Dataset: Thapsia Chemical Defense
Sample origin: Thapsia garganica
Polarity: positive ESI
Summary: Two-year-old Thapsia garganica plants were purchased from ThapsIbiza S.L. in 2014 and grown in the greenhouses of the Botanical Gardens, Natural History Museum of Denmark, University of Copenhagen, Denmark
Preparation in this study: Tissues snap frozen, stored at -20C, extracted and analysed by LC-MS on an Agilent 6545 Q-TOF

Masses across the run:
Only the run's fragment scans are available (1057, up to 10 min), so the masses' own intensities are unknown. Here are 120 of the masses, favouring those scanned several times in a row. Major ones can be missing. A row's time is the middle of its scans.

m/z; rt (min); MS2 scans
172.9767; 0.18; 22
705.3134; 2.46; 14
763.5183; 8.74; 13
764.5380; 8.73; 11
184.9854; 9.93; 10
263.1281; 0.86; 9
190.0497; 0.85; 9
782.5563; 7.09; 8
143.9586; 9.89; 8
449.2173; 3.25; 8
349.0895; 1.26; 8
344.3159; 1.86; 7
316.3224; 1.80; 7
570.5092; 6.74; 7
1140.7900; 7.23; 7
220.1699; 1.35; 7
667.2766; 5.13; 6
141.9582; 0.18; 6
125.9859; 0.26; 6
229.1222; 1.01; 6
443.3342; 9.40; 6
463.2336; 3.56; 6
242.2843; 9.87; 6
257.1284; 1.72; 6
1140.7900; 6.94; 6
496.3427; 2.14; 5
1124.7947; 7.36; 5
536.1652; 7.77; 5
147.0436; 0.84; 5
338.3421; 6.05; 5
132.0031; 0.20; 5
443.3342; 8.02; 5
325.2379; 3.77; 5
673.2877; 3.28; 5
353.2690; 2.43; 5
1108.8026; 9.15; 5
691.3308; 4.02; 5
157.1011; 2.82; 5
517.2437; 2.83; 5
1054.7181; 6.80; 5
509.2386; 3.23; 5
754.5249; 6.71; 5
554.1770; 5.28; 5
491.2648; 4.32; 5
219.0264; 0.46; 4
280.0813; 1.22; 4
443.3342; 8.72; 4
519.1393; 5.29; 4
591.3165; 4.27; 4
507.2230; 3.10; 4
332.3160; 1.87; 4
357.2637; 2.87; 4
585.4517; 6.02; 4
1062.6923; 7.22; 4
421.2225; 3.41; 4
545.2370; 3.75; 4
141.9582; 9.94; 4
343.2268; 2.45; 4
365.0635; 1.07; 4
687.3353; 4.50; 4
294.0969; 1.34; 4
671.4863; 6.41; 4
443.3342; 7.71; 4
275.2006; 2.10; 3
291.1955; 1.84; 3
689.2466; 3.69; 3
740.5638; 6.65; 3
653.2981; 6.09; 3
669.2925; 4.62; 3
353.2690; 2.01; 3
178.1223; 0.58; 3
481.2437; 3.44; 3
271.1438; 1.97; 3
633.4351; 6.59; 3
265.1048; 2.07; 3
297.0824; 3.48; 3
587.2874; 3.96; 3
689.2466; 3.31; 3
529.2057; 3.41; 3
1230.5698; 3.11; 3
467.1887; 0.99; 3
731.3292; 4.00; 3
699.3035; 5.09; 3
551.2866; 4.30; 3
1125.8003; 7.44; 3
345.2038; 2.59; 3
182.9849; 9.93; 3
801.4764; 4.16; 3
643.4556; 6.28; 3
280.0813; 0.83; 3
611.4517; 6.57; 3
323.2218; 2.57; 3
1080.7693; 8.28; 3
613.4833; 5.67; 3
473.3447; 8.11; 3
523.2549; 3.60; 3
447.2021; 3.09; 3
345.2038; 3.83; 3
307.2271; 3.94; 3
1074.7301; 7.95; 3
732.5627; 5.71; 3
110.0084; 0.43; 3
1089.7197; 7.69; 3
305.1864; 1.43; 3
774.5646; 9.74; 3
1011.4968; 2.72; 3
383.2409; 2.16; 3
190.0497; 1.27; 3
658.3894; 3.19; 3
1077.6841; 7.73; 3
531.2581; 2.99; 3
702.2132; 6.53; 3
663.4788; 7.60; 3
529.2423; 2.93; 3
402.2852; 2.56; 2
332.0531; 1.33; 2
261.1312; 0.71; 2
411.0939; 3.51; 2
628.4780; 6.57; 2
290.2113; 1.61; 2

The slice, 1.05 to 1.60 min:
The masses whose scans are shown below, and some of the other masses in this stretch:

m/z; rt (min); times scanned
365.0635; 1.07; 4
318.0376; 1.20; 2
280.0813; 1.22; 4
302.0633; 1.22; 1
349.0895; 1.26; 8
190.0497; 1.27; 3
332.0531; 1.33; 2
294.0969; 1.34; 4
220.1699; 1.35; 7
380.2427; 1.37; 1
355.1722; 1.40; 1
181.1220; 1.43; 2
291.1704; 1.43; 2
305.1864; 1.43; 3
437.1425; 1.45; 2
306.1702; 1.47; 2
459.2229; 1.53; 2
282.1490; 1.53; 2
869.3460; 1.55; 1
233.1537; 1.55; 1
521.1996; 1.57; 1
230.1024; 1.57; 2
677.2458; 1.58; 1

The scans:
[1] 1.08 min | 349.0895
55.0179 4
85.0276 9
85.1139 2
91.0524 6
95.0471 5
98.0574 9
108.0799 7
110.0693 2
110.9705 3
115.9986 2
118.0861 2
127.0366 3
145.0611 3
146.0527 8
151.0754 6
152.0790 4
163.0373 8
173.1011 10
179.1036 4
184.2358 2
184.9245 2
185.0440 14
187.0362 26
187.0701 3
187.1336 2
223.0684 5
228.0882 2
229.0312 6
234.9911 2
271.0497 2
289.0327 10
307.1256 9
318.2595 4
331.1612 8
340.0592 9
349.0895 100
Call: Ion formula probably C15H18NaO8+.
Candidates for C15H18O8 [M+Na]+, with the chance of each: O=C(O)C=Cc1ccccc1OC1OC(CO)C(O)C(O)C1O (20%); O=C(O)C=Cc1ccc(OC2OC(CO)C(O)C(O)C2O)cc1 (7%); Coumaroyl Hexoside, O=C(C=Cc1ccc(O)cc1)OC1OC(CO)C(O)C(O)C1O (5%); none of these (68%)
Peak assignments: 55.0179 C3H3O+; 85.0276 C4H5O2+; 95.0471 C4H8NaO+; 127.0366 C4H8NaO3+; 145.0611 C8H10NaO+; 151.0754 C9H11O2+; 163.0373 C7H8NaO3+; 185.0440 C8H9O5+; 187.0362 C9H8NaO3+; 229.0312 C7H10NaO7+; 289.0327 C12H10NaO7+ (loss of C3H8O); 349.0895 precursor

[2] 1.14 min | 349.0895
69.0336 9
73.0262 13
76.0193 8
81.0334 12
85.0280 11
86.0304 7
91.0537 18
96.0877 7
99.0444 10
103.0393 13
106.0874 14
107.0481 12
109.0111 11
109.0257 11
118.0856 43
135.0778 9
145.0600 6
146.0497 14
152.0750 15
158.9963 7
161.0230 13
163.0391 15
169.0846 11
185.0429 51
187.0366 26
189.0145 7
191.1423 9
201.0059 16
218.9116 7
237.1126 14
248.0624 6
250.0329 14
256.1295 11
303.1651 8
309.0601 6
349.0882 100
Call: Ion C15H18NaO8+, likely [M+Na]+ of C15H18O8; structure open.
Candidates for C15H18O8 [M+Na]+, with the chance of each: O=C(O)C=Cc1ccc(OC2OC(CO)C(O)C(O)C2O)cc1 (10%); Coumaroyl Hexoside, O=C(C=Cc1ccc(O)cc1)OC1OC(CO)C(O)C(O)C1O (6%); O=C(C=C(O)c1ccccc1)OC1OC(CO)C(O)C(O)C1O (5%); O=C(O)C=Cc1ccccc1OC1OC(CO)C(O)C(O)C1O (4%); none of these (75%)
Peak assignments: 69.0336 C4H5O+; 81.0334 C5H5O+; 85.0280 C4H5O2+; 91.0537 C7H7+; 99.0444 C5H7O2+; 103.0393 C4H7O3+; 107.0481 C7H7O+; 109.0257 C4H6NaO2+; 135.0778 C7H12NaO+; 161.0230 C9H5O3+; 163.0391 C9H7O3+; 169.0846 C9H13O3+; 187.0366 C9H8NaO3+; 189.0145 C8H6NaO4+; 237.1126 C13H17O4+; 349.0882 precursor

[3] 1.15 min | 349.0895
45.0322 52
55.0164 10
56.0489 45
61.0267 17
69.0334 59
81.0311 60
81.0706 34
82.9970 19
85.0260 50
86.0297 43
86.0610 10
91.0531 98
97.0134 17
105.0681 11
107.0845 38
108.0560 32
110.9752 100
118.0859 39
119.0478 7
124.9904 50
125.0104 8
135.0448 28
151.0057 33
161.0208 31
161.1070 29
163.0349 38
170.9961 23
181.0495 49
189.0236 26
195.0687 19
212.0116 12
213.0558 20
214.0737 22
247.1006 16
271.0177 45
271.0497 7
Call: Ion formula probably C15H18NaO8+.
Candidates for C15H18O8 [M+Na]+, with the chance of each: O=C(O)C=Cc1ccc(OC2OC(CO)C(O)C(O)C2O)cc1 (22%); O=C(O)C=Cc1ccc(OC2C(CO)OC(O)C(O)C2O)cc1 (3%); none of these (75%)
Peak assignments: 45.0322 C2H5O+; 55.0164 CH4NaO+; 69.0334 C4H5O+; 81.0311 C3H6NaO+; 81.0706 C6H9+; 85.0260 C2H6NaO2+; 91.0531 C7H7+; 107.0845 C8H11+; 108.0560 C7H8O+•; 119.0478 C8H7O+; 135.0448 C8H7O2+; 161.0208 C7H6NaO3+; 181.0495 C9H9O4+

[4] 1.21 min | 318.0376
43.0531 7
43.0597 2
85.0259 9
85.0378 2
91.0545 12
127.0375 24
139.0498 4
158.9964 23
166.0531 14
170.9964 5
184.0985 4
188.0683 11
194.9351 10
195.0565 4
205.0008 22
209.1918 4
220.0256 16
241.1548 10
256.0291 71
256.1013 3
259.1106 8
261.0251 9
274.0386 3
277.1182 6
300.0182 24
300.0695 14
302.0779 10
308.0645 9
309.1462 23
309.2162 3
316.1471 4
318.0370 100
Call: Composition C13H13KNO6+; not identified further. This ion alone may not settle the call.

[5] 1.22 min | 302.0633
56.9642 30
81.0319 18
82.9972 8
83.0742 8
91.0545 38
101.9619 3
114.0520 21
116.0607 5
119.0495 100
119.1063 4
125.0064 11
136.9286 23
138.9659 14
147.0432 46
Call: Ion C13H13NNaO6+, likely [M+Na]+ of C13H13NO6; structure open. Class: Carboxylic acids and derivatives. This scan alone may not settle the call.
Candidates for C13H13NO6 [M+Na]+, with the chance of each: N-Coumaroyl-aspartic acid, O=C(O)CC(NC(=O)C=Cc1ccc(O)cc1)C(=O)O (19%); O=C(O)CN(CC(=O)O)C(=O)C=Cc1ccc(O)cc1 (8%); O=C(O)CC(NC(=O)C=Cc1ccccc1O)C(=O)O (in silico) (4%); none of these (69%)
Peak assignments: 81.0319 C3H6NaO+; 91.0545 C7H7+; 119.0495 C8H7O+; 147.0432 C9H7O2+

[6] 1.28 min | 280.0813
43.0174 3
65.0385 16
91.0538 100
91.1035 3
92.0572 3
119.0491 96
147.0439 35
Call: Appears at about the same time as scan 5, and together they fit one molecule, C13H13NO6, as [M+Na]+ there and [M+H]+ here. The ion is then C13H14NO6+.
Peak assignments: 65.0385 C5H5+; 91.0538 C7H7+; 119.0491 C8H7O+; 147.0439 C9H7O2+

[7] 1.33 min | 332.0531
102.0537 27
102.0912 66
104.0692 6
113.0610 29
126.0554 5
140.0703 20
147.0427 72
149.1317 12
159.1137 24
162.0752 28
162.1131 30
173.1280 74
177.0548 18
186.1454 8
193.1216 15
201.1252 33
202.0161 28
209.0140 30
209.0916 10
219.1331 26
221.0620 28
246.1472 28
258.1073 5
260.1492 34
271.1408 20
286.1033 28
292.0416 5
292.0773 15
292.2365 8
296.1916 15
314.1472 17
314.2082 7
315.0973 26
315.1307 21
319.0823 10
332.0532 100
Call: Ion formula probably C14H15KNO6+. This ion alone may not settle the call.

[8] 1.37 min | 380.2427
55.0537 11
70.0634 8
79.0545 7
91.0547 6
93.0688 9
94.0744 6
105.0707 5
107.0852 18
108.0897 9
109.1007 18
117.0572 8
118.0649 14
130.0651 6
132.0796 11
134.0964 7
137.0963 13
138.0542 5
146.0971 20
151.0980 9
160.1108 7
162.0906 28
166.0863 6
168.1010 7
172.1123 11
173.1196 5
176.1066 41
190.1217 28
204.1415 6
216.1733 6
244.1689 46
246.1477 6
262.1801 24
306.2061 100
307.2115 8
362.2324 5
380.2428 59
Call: Ion C21H34NO5+, likely [M+H]+ of C21H33NO5; structure open.
Peak assignments: 55.0537 C4H7+; 79.0545 C6H7+; 91.0547 C7H7+; 93.0688 C7H9+; 105.0707 C8H9+; 107.0852 C8H11+; 109.1007 C8H13+; 118.0649 C8H8N+; 130.0651 C9H8N+; 132.0796 C9H10N+; 134.0964 C9H12N+; 137.0963 C9H13O+; 138.0542 C7H8NO2+; 146.0971 C10H12N+; 160.1108 C11H14N+; 162.0906 C10H12NO+; 166.0863 C9H12NO2+; 168.1010 C9H14NO2+; 172.1123 C12H14N+; 176.1066 C11H14NO+; 190.1217 C12H16NO+; 216.1733 C15H22N+; 244.1689 C16H22NO+; 246.1477 C15H20NO2+; 262.1801 C16H24NO2+; 306.2061 C18H28NO3+ (loss of C3H6O2); 362.2324 C21H32NO4+ (loss of H2O); 380.2428 precursor

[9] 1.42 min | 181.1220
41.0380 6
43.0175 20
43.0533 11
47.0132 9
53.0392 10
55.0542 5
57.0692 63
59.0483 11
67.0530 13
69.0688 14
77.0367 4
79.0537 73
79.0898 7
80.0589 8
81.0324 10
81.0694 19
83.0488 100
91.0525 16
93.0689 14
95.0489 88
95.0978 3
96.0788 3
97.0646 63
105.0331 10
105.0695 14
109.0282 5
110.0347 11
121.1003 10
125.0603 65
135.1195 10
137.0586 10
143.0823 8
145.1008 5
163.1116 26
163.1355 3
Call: Composition C11H17O2+; not identified further.
Peak assignments: 41.0380 C3H5+; 43.0175 C2H3O+; 43.0533 C3H7+; 47.0132 CH3O2+; 53.0392 C4H5+; 55.0542 C4H7+; 57.0692 C4H9+; 59.0483 C3H7O+; 67.0530 C5H7+; 69.0688 C5H9+; 79.0537 C6H7+; 81.0324 C5H5O+; 81.0694 C6H9+; 83.0488 C5H7O+ (loss of C6H10O); 93.0689 C7H9+ (loss of C4H8O2); 95.0489 C6H7O+ (loss of C5H10O); 97.0646 C6H9O+ (loss of C5H8O); 105.0695 C8H9+ (loss of C3H8O2); 109.0282 C6H5O2+ (loss of C5H12); 121.1003 C9H13+ (loss of C2H4O2); 125.0603 C7H9O2+ (loss of C4H8); 137.0586 C8H9O2+ (loss of C3H8); 145.1008 C11H13+ (loss of 2 H2O); 163.1116 C11H15O+ (loss of H2O)

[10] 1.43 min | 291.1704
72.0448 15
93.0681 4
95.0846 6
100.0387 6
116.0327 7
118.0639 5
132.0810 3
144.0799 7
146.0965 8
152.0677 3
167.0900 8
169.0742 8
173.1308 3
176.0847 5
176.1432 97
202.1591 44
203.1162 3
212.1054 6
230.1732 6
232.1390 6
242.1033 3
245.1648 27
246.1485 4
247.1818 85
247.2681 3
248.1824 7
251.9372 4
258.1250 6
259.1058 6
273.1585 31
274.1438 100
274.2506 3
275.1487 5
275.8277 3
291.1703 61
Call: Composition C16H23N2O3+; not identified further.
Peak assignments: 72.0448 C3H6NO+; 95.0846 C7H11+; 100.0387 C4H6NO2+; 118.0639 C8H8N+; 144.0799 C10H10N+; 146.0965 C10H12N+; 176.1432 C12H18N+; 202.1591 C14H20N+ (loss of C2H3NO3); 212.1054 C14H14NO+; 245.1648 C15H21N2O+ (loss of CH2O2); 246.1485 C15H20NO2+ (loss of CH3NO); 273.1585 C16H21N2O2+ (loss of H2O); 274.1438 C16H20NO3+ (loss of NH3); 291.1703 precursor

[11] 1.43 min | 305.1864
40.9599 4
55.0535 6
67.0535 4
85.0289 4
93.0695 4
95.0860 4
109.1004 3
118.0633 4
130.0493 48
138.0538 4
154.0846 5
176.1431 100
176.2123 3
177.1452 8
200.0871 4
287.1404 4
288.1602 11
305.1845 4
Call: Ion C17H25N2O3+, likely [M+H]+ of C17H24N2O3; structure open. Class: Carboxylic acids and derivatives.
Candidates for C17H24N2O3 [M+H]+, with the chance of each: NC(CCC(=O)Nc1ccc(C2CCCCC2)cc1)C(=O)O (in silico) (13%); none of these (87%)
Peak assignments: 55.0535 C4H7+; 130.0493 C5H8NO3+; 176.1431 C12H18N+; 288.1602 C17H22NO3+ (loss of NH3); 305.1845 precursor

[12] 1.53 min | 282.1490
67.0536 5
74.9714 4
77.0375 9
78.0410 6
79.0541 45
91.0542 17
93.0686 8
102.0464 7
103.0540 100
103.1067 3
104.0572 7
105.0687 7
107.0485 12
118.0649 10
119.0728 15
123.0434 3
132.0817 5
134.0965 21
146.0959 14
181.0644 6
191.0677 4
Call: Composition C18H20NO2+; not identified further.
Peak assignments: 67.0536 C5H7+; 77.0375 C6H5+; 79.0541 C6H7+; 91.0542 C7H7+; 93.0686 C7H9+; 103.0540 C8H7+; 105.0687 C8H9+; 107.0485 C7H7O+; 118.0649 C8H8N+; 119.0728 C8H9N+•; 134.0965 C9H12N+; 146.0959 C10H12N+; 181.0644 C13H9O+

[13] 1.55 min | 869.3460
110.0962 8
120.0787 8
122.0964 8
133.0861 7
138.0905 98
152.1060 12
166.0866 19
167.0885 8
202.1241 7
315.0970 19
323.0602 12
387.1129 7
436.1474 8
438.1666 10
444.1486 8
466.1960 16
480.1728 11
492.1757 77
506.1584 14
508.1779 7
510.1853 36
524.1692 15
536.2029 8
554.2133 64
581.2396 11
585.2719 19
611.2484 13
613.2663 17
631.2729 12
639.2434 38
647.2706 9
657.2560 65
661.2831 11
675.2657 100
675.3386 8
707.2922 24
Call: Ion C42H53N4O16+, likely [M+H]+ of C42H52N4O16; structure open. Class: Tetrapyrroles and derivatives.
Peak assignments: 110.0962 C7H12N+; 122.0964 C8H12N+; 133.0861 C6H13O3+; 138.0905 C8H12NO+; 152.1060 C9H14NO+; 166.0866 C9H12NO2+; 315.0970 C16H15N2O5+; 436.1474 C23H22N3O6+; 466.1960 C25H28N3O6+; 506.1584 C19H28N3O13+; 510.1853 C26H28N3O8+; 639.2434 C34H39O12+; 707.2922 C36H43N4O11+

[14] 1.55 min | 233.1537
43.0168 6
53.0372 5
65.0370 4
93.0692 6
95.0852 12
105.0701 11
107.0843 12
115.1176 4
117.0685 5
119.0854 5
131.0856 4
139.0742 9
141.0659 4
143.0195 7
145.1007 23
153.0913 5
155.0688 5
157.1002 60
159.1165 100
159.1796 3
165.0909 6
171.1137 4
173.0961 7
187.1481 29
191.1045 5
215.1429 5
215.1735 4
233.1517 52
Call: Composition C15H21O2+; not identified further.
Peak assignments: 43.0168 C2H3O+; 53.0372 C4H5+; 93.0692 C7H9+; 95.0852 C7H11+; 105.0701 C8H9+; 107.0843 C8H11+; 117.0685 C9H9+; 119.0854 C9H11+; 139.0742 C8H11O2+ (loss of C7H10); 145.1007 C11H13+ (loss of C4H8O2); 153.0913 C9H13O2+ (loss of C6H8); 157.1002 C12H13+ (loss of C3H8O2); 159.1165 C12H15+ (loss of C3H6O2); 165.0909 C10H13O2+ (loss of C5H8); 173.0961 C12H13O+ (loss of C3H8O); 187.1481 C14H19+ (loss of CH2O2); 215.1429 C15H19O+ (loss of H2O); 233.1517 precursor

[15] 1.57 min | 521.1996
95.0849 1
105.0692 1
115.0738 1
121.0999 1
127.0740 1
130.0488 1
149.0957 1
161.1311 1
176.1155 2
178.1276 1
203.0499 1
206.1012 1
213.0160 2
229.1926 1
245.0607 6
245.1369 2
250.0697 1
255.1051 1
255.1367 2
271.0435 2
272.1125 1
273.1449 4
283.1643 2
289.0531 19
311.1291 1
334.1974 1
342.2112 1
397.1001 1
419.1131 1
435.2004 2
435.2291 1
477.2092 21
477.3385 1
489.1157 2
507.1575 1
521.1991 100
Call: Ion C24H34NaO11+, likely [M+Na]+ of C24H34O11; structure open.
Peak assignments: 95.0849 C7H11+; 105.0692 C8H9+; 121.0999 C9H13+; 127.0740 C7H11O2+; 149.0957 C10H13O+; 161.1311 C12H17+; 213.0160 C10H6NaO4+; 255.1051 C9H19O8+; 273.1449 C15H22NaO3+; 283.1643 C17H24NaO2+; 477.2092 C23H34NaO9+ (loss of CO2); 521.1991 precursor

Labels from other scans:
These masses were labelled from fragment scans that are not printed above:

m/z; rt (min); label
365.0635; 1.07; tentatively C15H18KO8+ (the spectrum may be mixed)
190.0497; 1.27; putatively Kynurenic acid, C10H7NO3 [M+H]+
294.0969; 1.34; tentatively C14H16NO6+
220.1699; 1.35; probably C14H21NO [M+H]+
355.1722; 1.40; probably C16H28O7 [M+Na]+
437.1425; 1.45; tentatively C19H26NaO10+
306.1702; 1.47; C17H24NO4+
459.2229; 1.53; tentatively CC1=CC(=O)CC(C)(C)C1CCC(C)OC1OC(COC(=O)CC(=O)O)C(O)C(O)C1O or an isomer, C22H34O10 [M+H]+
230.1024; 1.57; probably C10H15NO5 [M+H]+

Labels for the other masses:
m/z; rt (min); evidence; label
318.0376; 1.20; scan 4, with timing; probably [M+K]+ of the molecule that gives 302.0633 (C13H13NO6)
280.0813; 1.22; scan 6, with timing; probably [M+H]+ of the molecule that gives 302.0633 (C13H13NO6)
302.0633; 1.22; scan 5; probably C13H13NO6 [M+Na]+
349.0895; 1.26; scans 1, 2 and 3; probably C15H18O8 [M+Na]+
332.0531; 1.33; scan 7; tentatively C14H15KNO6+
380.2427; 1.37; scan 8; probably C21H33NO5 [M+H]+
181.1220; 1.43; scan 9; C11H17O2+
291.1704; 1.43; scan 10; C16H23N2O3+
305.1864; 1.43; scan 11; probably C17H24N2O3 [M+H]+
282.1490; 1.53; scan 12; C18H20NO2+
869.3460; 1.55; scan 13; probably C42H52N4O16 [M+H]+
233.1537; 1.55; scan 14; C15H21O2+
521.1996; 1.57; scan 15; probably C24H34O11 [M+Na]+
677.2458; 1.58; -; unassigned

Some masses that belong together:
- At 1.22 min, 3 masses probably come from one molecule, C13H13NO6: 302.0633 [M+Na]+, 280.0813 [M+H]+ and 318.0376 [M+K]+.